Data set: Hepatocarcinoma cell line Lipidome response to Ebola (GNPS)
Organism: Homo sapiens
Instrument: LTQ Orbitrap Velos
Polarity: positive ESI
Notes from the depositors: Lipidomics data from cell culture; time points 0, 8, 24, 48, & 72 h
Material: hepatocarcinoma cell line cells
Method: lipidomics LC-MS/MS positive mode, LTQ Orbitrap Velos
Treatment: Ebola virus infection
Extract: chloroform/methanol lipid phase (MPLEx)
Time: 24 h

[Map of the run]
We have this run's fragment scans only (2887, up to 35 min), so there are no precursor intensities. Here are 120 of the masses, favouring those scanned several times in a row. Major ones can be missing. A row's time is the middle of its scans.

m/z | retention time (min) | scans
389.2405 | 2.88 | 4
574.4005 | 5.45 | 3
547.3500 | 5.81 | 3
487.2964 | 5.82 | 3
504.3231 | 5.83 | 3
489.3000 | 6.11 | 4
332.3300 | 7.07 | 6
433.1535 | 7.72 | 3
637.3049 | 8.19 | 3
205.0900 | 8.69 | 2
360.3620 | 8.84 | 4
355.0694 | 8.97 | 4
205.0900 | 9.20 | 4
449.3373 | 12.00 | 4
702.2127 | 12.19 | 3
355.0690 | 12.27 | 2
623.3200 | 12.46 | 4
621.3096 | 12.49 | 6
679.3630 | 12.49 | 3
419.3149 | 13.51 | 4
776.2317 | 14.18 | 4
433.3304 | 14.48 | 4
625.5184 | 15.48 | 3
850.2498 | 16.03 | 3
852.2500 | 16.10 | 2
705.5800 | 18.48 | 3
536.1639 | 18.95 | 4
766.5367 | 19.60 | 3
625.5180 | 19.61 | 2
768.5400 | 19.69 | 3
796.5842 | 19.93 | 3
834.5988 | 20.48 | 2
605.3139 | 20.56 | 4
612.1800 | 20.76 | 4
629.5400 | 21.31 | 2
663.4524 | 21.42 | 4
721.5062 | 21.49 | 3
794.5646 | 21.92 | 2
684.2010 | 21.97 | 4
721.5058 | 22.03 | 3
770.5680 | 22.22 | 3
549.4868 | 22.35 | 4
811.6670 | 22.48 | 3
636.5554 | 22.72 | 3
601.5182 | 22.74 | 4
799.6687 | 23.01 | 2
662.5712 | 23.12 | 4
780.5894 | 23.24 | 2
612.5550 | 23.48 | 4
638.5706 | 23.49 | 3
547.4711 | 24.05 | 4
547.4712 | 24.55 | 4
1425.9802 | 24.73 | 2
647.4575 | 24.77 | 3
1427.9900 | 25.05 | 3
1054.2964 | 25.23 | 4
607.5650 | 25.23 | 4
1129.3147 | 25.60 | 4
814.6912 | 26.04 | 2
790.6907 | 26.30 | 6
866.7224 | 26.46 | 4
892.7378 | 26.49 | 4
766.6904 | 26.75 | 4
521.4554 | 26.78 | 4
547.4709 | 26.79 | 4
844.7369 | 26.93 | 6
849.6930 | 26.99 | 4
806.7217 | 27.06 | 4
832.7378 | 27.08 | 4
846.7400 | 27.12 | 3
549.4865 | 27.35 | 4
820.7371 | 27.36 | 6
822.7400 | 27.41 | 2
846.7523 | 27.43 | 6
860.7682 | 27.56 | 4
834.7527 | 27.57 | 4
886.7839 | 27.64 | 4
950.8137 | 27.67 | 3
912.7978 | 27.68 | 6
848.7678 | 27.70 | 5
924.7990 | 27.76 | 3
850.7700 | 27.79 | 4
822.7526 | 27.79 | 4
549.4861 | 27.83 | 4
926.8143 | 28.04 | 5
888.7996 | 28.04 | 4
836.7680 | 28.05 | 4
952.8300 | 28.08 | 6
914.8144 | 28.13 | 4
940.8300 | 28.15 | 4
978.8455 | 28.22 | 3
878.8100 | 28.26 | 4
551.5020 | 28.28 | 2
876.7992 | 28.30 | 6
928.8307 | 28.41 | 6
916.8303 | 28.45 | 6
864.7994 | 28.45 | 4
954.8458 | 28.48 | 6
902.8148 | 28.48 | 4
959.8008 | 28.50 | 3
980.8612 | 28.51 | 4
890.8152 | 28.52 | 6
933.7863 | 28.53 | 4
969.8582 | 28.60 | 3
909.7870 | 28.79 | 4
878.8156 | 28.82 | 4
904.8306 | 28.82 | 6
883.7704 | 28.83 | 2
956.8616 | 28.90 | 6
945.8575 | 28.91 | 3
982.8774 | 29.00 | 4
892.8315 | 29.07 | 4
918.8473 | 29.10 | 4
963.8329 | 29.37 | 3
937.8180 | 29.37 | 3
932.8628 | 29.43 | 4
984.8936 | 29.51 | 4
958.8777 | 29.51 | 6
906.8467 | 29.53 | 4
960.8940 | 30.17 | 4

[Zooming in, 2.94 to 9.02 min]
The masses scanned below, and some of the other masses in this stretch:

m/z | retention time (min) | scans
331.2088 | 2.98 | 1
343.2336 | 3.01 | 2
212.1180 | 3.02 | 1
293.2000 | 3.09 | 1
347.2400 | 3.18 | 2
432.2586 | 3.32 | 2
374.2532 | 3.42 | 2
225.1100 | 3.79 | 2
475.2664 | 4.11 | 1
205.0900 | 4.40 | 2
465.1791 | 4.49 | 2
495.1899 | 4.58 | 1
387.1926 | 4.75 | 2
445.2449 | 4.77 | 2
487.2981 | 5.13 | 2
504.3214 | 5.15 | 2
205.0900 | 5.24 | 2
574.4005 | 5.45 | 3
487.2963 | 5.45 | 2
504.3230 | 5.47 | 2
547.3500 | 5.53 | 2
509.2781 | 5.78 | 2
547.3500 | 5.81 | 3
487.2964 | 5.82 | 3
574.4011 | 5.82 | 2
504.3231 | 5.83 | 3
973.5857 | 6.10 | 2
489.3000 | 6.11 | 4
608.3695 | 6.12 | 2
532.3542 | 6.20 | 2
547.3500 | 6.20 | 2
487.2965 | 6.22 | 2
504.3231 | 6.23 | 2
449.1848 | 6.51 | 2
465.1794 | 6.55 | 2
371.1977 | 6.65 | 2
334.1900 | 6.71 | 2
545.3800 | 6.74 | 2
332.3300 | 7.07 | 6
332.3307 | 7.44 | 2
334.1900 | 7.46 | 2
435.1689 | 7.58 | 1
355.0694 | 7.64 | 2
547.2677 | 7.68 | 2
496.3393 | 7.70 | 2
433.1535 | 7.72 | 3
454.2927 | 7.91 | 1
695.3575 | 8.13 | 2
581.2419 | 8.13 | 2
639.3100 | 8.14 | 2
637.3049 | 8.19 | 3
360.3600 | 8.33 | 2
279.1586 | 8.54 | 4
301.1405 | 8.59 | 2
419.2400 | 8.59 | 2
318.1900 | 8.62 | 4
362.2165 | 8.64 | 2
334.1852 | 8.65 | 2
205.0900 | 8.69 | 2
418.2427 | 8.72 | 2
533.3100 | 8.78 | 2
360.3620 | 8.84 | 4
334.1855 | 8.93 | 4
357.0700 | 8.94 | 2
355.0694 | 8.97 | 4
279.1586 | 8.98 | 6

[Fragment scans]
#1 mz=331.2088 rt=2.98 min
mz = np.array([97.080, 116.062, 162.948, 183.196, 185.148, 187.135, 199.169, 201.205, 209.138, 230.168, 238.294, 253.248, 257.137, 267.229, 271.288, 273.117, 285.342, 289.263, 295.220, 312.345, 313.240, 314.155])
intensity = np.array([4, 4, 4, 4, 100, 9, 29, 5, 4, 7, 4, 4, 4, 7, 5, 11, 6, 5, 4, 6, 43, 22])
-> Ion formula C15H32NaO6+; adduct and structure open. This ion alone may not settle the call. Some main peaks are unassigned, so the spectrum may be mixed.

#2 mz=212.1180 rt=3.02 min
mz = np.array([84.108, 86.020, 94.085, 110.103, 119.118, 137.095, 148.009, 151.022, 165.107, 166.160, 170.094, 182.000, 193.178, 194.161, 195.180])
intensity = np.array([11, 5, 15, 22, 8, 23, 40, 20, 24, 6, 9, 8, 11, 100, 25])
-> By mass alone: 119.118 C5H15N2O+.

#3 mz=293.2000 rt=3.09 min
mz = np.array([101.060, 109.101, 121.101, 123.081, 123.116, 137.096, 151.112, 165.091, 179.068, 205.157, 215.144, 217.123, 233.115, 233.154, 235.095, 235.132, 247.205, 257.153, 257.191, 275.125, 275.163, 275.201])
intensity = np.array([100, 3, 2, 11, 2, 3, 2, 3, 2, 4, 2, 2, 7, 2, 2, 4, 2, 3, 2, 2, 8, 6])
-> By mass alone: 101.060 C5H9O2+.

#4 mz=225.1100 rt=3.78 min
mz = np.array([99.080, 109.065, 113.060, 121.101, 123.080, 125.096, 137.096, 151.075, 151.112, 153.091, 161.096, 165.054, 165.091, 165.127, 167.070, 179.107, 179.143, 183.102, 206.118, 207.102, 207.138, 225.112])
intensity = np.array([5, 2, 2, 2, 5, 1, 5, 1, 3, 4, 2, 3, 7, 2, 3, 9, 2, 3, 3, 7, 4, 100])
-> By mass alone: 153.091 C9H13O2+, 125.096 C8H13O+, 121.101 C9H13+, 113.060 C6H9O2+, 99.080 C6H11O+.

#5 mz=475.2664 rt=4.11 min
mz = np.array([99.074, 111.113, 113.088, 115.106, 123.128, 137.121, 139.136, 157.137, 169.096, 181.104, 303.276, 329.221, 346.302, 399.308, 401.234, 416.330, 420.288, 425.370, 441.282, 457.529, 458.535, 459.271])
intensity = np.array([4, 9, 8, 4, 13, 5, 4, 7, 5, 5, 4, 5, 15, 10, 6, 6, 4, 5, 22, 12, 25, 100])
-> Best ion formula, uncertain: C25H40NaO7+.

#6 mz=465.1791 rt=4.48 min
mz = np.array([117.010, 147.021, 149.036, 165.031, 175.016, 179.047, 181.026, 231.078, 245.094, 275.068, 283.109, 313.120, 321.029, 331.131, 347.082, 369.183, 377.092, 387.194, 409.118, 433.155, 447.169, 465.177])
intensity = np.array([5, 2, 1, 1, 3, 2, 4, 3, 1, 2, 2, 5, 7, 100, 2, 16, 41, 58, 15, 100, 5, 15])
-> Precursor loses CH4O to 433.155, C4H8 to 409.118. Candidate ion formulas, none certain: C20H35O8P2+, score 0.66. If right, neutral C20H34O8P2, [M+H]+. Under C20H35O8P2+: peaks explained: 447.169 C20H33O7P2+, 433.155 C19H31O7P2+, 409.118 C16H27O8P2+, 377.092 C15H23O7P2+, 369.183 C19H30O5P+, 321.029 C11H15O7P2+, 313.120 C15H22O5P+, 181.026 C5H10O5P+.

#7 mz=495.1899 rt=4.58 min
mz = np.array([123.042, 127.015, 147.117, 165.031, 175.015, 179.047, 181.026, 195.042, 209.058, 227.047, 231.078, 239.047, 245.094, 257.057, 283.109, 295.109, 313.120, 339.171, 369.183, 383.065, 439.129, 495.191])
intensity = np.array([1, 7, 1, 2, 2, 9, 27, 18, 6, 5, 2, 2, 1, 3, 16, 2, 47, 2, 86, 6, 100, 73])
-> Precursor loses C4H8 to 439.129. Candidate ion formulas, none certain: C21H37O9P2+, score 0.82. If right, neutral C21H36O9P2, [M+H]+. Under C21H37O9P2+: fragment formulas: 439.129 C17H29O9P2+, 383.065 C13H21O9P2+, 369.183 C19H30O5P+, 313.120 C15H22O5P+, 283.109 C14H20O4P+, 227.047 C10H12O4P+, 209.058 C7H14O5P+, 195.042 C6H12O5P+, 181.026 C5H10O5P+, 179.047 C6H12O4P+, 127.015 C2H8O4P+.

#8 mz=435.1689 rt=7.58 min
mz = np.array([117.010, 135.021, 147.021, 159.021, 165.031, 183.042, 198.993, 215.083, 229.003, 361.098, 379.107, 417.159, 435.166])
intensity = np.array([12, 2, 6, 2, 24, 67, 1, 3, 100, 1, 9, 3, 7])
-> Likely formula C19H32O7P2 ([M+H]+, ion C19H33O7P2+). (p = 0.94). Class: Benzene and substituted derivatives.
Annotated peaks:
147.021 C5H8O3P+
165.031 C5H10O4P+
229.003 C5H11O6P2+
379.107 C15H25O7P2+ (loss of C4H8)
435.166 precursor
Possible structures for C19H32O7P2 [M+H]+ (probability):
CC(C)(C)c1ccc(OP2OCC(CO)(COP(O)O)CO2)c(C(C)(C)C)c1 (in silico) (0.20)
not listed (0.80)

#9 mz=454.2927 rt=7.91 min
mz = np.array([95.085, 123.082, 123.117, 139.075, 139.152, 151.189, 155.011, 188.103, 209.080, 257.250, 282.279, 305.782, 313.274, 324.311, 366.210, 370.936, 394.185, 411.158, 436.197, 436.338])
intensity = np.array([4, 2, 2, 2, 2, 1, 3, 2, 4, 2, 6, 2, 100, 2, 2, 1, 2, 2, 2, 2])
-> lysophosphatidylethanolamine; LPE 16:0; C21H44NO7P; [M+H]+.
Annotated peaks:
282.279 C18H36NO+
313.274 C19H37O3+

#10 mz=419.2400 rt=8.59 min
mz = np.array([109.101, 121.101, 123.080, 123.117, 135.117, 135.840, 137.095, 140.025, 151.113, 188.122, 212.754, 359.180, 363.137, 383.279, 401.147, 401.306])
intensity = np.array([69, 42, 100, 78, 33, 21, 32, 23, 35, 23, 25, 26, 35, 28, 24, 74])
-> Best ion formula, uncertain: C22H36NaO6+. (p = 0.76).
Annotated peaks:
109.101 C8H13+
121.101 C9H13+
123.080 C8H11O+
123.117 C9H15+
135.117 C10H15+
137.095 C9H13O+
Possible structures for C22H36O6 [M+Na]+ (probability):
CC(=O)OCC1(C)C(O)CCC2(C)C1CC(=O)C(C)C21CCC(C)(CCO)O1 (0.10)
C=C1CCC2C(C)(CO)C(O)CCC2(C)C1CC=C(C(=O)OCC)C(O)CO (0.03)
not listed (0.87)

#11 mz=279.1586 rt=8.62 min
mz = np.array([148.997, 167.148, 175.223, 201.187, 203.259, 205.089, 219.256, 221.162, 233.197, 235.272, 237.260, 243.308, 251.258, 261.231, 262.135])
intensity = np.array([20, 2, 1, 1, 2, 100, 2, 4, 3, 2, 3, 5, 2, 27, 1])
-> Ion formula C16H23O4+; adduct and structure open. This scan alone may not settle the call. Some main peaks are unassigned, so the spectrum may be mixed.

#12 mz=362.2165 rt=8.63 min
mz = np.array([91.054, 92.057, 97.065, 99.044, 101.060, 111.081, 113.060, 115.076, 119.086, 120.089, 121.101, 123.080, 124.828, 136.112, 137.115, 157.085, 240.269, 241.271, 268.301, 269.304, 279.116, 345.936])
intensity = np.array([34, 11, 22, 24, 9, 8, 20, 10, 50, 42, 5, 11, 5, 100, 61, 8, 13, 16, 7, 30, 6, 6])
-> Best ion formula, uncertain: C17H32NO7+. This spectrum alone may not be enough to confirm it. (p = 0.60).
Annotated peaks:
91.054 C7H7+
97.065 C6H9O+
99.044 C5H7O2+
101.060 C5H9O2+
111.081 C7H11O+
113.060 C6H9O2+
115.076 C6H11O2+
119.086 C9H11+
121.101 C9H13+
123.080 C8H11O+
136.112 C9H14N+
157.085 C8H13O3+

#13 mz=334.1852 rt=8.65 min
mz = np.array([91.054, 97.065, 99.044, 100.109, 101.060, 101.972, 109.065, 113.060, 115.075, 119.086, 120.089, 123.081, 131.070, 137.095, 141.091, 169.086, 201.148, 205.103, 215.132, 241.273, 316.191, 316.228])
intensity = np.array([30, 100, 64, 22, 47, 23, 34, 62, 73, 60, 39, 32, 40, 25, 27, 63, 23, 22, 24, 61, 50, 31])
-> Best ion formula, uncertain: C15H28NO7+. This spectrum alone may not be enough to confirm it. (p = 0.79).
Annotated peaks:
91.054 C7H7+
97.065 C6H9O+
99.044 C5H7O2+
101.060 C5H9O2+
109.065 C7H9O+
113.060 C6H9O2+
115.075 C6H11O2+
119.086 C9H11+
123.081 C8H11O+
131.070 C6H11O3+
137.095 C9H13O+
141.091 C8H13O2+
169.086 C9H13O3+
201.148 C11H21O3+

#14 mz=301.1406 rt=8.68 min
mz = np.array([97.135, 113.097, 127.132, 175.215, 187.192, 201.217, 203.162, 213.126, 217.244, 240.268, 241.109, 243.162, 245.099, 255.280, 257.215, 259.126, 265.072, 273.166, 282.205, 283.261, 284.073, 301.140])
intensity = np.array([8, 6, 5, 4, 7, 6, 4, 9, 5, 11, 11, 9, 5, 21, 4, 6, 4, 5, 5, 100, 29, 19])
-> Ion formula C16H22NaO4+; adduct and structure open. This ion alone may not settle the call. Some main peaks are unassigned, so the spectrum may be mixed.

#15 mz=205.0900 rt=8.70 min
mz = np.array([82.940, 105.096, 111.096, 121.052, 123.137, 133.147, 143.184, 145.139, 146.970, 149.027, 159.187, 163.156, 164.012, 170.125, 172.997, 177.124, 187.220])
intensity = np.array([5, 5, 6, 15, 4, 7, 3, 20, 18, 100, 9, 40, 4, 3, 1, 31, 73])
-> Precursor loses C4H8 to 149.027.

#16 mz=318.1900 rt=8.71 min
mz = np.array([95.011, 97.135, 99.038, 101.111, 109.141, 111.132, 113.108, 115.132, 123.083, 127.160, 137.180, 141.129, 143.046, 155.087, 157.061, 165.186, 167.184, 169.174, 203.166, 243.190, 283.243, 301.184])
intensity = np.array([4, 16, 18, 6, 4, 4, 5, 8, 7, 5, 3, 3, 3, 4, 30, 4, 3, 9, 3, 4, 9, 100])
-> Ion formula C15H28NO6+; adduct and structure open. This scan alone may not settle the call. Some main peaks are unassigned, so the spectrum may be mixed.

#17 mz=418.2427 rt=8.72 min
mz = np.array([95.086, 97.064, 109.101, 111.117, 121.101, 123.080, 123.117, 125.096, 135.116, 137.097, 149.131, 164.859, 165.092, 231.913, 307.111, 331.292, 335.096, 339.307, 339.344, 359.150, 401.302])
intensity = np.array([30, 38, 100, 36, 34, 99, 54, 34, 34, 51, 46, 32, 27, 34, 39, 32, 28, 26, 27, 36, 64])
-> Best ion formula, uncertain: C20H36NO8+. This scan alone may not settle the call. (p = 0.78).
Annotated peaks:
95.086 C7H11+
97.064 C6H9O+
109.101 C8H13+
111.117 C8H15+
121.101 C9H13+
123.080 C8H11O+
123.117 C9H15+
125.096 C8H13O+
135.116 C10H15+
137.097 C9H13O+
165.092 C10H13O2+

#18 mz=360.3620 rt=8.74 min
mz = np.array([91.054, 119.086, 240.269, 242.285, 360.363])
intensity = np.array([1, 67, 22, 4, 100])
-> Tentatively (4-ethylphenyl)methyl-dimethyl-tetradecylazanium, CCCCCCCCCCCCCC[N+](C)(C)Cc1ccc(CC)cc1 or a related isomer (C25H46N, [M]+). (p = 0.62). Class: Benzene and substituted derivatives.
Annotated peaks:
119.086 C9H11+
240.269 C16H34N+
242.285 C16H36N+
360.363 precursor

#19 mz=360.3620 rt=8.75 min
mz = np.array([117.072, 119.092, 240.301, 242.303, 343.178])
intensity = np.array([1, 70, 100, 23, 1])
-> Ion formula C25H46N+; adduct and structure open. This scan alone may not settle the call. Some main peaks are unassigned, so the spectrum may be mixed.

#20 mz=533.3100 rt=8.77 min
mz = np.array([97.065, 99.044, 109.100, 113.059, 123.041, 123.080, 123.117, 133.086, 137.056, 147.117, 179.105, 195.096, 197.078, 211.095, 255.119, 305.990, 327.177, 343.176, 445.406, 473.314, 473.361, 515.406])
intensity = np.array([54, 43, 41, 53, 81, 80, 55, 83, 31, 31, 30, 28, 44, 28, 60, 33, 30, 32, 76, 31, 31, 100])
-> By mass alone: 147.117 C11H15+, 133.086 C6H13O3+, 123.117 C9H15+, 123.080 C8H11O+, 113.059 C6H9O2+, 99.044 C5H7O2+, 97.065 C6H9O+. Possible markers: 133.086 (polyethylene glycol unit).

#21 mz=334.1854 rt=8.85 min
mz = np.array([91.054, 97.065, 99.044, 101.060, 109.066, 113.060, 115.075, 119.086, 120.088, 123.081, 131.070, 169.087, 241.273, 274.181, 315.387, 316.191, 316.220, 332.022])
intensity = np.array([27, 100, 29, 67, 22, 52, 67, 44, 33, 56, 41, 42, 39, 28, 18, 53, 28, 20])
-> Best ion formula, uncertain: C15H28NO7+. This spectrum alone may not be enough to confirm it. (p = 0.81).
Annotated peaks:
91.054 C7H7+
97.065 C6H9O+
99.044 C5H7O2+
101.060 C5H9O2+
109.066 C7H9O+
113.060 C6H9O2+
115.075 C6H11O2+
119.086 C9H11+
123.081 C8H11O+
131.070 C6H11O3+
169.087 C9H13O3+

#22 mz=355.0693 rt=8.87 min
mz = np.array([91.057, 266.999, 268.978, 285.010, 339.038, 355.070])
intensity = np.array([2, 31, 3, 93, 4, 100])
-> Reads as siloxane background ion. (p = 0.95)

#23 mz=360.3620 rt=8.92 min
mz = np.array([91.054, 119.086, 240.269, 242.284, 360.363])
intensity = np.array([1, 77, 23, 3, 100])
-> Tentatively (4-ethylphenyl)methyl-dimethyl-tetradecylazanium, CCCCCCCCCCCCCC[N+](C)(C)Cc1ccc(CC)cc1 or a related isomer (C25H46N, [M]+). (p = 0.62). Class: Benzene and substituted derivatives.
Annotated peaks:
119.086 C9H11+
240.269 C16H34N+
242.284 C16H36N+
360.363 precursor

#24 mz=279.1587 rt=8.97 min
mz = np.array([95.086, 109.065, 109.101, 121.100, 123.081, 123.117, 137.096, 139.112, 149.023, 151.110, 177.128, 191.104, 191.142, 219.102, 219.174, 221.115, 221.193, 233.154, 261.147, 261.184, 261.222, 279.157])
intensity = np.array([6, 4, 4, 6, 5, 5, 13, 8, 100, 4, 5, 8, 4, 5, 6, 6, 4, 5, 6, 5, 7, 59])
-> Likely formula C16H22O4 ([M+H]+, ion C16H23O4+). (p = 1.00). Class: Benzene and substituted derivatives.
Annotated peaks:
95.086 C7H11+
109.065 C7H9O+
109.101 C8H13+
121.100 C9H13+
123.081 C8H11O+
123.117 C9H15+
137.096 C9H13O+
139.112 C9H15O+
149.023 C8H5O3+
177.128 C12H17O+
219.102 C13H15O3+ (loss of C3H8O)
233.154 C15H21O2+ (loss of CH2O2)
279.157 precursor

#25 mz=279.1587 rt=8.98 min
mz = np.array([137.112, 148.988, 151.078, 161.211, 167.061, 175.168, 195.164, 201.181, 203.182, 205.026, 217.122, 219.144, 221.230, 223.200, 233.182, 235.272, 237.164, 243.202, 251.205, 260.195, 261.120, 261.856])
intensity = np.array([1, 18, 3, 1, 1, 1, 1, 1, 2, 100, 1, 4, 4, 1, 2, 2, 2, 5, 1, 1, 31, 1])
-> Ion formula C16H23O4+; adduct and structure open. This scan alone may not settle the call. Some main peaks are unassigned, so the spectrum may be mixed.

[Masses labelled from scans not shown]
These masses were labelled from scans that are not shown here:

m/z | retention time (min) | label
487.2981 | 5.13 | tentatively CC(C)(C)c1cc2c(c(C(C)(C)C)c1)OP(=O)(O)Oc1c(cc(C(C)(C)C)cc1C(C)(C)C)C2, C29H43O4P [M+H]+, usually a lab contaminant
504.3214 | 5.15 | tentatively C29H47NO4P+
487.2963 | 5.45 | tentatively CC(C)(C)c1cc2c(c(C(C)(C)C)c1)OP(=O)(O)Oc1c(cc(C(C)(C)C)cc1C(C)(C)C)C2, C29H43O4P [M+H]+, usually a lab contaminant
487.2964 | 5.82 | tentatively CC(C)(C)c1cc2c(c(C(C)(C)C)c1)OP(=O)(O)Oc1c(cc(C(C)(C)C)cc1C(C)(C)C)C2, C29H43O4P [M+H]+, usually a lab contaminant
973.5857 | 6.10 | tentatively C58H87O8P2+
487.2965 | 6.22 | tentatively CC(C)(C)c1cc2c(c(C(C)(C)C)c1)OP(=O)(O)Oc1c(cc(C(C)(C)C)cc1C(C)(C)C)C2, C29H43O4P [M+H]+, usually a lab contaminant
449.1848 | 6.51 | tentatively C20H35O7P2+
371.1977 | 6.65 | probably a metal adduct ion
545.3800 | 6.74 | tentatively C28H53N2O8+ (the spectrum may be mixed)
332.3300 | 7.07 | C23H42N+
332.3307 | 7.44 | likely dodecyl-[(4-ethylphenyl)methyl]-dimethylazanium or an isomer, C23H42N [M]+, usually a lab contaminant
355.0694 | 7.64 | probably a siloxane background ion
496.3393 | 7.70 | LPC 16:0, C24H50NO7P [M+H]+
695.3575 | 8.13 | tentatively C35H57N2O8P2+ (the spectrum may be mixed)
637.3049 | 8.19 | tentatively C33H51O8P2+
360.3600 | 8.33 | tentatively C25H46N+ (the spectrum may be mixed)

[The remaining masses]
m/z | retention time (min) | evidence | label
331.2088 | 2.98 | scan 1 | probably C15H32NaO6+ (the spectrum may be mixed)
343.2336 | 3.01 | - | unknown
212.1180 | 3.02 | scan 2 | unknown
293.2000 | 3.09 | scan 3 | unknown
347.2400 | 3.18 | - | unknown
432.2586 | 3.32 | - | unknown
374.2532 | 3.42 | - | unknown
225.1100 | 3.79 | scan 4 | unknown
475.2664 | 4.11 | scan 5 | tentatively C25H40NaO7+
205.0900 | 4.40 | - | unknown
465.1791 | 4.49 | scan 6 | unknown
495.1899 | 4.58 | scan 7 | unknown
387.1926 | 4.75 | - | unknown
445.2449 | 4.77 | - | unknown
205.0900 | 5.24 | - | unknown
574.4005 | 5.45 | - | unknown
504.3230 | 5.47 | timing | probably [M+NH4]+ of the molecule that gives 487.2963 (C29H43O4P), usually a lab contaminant
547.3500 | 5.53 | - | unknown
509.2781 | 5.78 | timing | probably [M+Na]+ of the molecule that gives 487.2964 (C29H43O4P), usually a lab contaminant
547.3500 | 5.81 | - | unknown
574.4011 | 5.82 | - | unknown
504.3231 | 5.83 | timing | probably [M+NH4]+ of the molecule that gives 487.2964 (C29H43O4P), usually a lab contaminant
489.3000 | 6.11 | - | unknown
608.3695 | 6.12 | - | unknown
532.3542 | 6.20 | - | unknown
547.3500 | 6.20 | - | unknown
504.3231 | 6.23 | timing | probably [M+NH4]+ of the molecule that gives 487.2965 (C29H43O4P), usually a lab contaminant
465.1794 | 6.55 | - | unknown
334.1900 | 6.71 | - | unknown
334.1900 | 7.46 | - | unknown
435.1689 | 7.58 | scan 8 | probably C19H32O7P2 [M+H]+
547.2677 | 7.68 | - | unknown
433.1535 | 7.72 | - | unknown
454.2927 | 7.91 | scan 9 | LPE 16:0, C21H44NO7P [M+H]+
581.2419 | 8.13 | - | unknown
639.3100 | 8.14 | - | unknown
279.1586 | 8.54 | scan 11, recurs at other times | probably C16H23O4+ (the spectrum may be mixed) (perhaps background, or a peak's tail)
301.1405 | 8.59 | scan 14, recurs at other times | probably C16H22NaO4+ (the spectrum may be mixed) (perhaps background, or a peak's tail)
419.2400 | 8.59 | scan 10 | tentatively C22H36NaO6+
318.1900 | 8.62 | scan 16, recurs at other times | probably C15H28NO6+ (the spectrum may be mixed) (perhaps background, or a peak's tail)
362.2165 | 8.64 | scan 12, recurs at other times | tentatively C17H32NO7+ (perhaps background, or a peak's tail)
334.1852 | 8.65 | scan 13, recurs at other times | tentatively C15H28NO7+ (perhaps background, or a peak's tail)
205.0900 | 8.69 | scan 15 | unknown
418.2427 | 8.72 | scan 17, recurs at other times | tentatively C20H36NO8+ (perhaps background, or a peak's tail)
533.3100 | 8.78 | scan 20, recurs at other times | unknown (perhaps background, or a peak's tail)
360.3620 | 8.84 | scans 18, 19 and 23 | tentatively (4-ethylphenyl)methyl-dimethyl-tetradecylazanium or an isomer, C25H46N [M]+, usually a lab contaminant
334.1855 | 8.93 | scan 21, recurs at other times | tentatively C15H28NO7+ (perhaps background, or a peak's tail)
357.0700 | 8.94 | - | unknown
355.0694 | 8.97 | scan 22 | probably a siloxane background ion
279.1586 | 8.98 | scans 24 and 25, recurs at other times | probably C16H22O4 [M+H]+ (perhaps background, or a peak's tail)

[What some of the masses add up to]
- At 5.45 min, 2 masses probably come from one molecule, tentatively CC(C)(C)c1cc2c(c(C(C)(C)C)c1)OP(=O)(O)Oc1c(cc(C(C)(C)C)cc1C(C)(C)C)C2 (C29H43O4P), usually a lab contaminant: 487.2963 [M+H]+ and 504.3230 [M+NH4]+.
- At 5.82 min, 3 masses probably come from one molecule, tentatively CC(C)(C)c1cc2c(c(C(C)(C)C)c1)OP(=O)(O)Oc1c(cc(C(C)(C)C)cc1C(C)(C)C)C2 (C29H43O4P), usually a lab contaminant: 487.2964 [M+H]+, 509.2781 [M+Na]+ and 504.3231 [M+NH4]+.
- At 6.22 min, 2 masses probably come from one molecule, tentatively CC(C)(C)c1cc2c(c(C(C)(C)C)c1)OP(=O)(O)Oc1c(cc(C(C)(C)C)cc1C(C)(C)C)C2 (C29H43O4P), usually a lab contaminant: 487.2965 [M+H]+ and 504.3231 [M+NH4]+.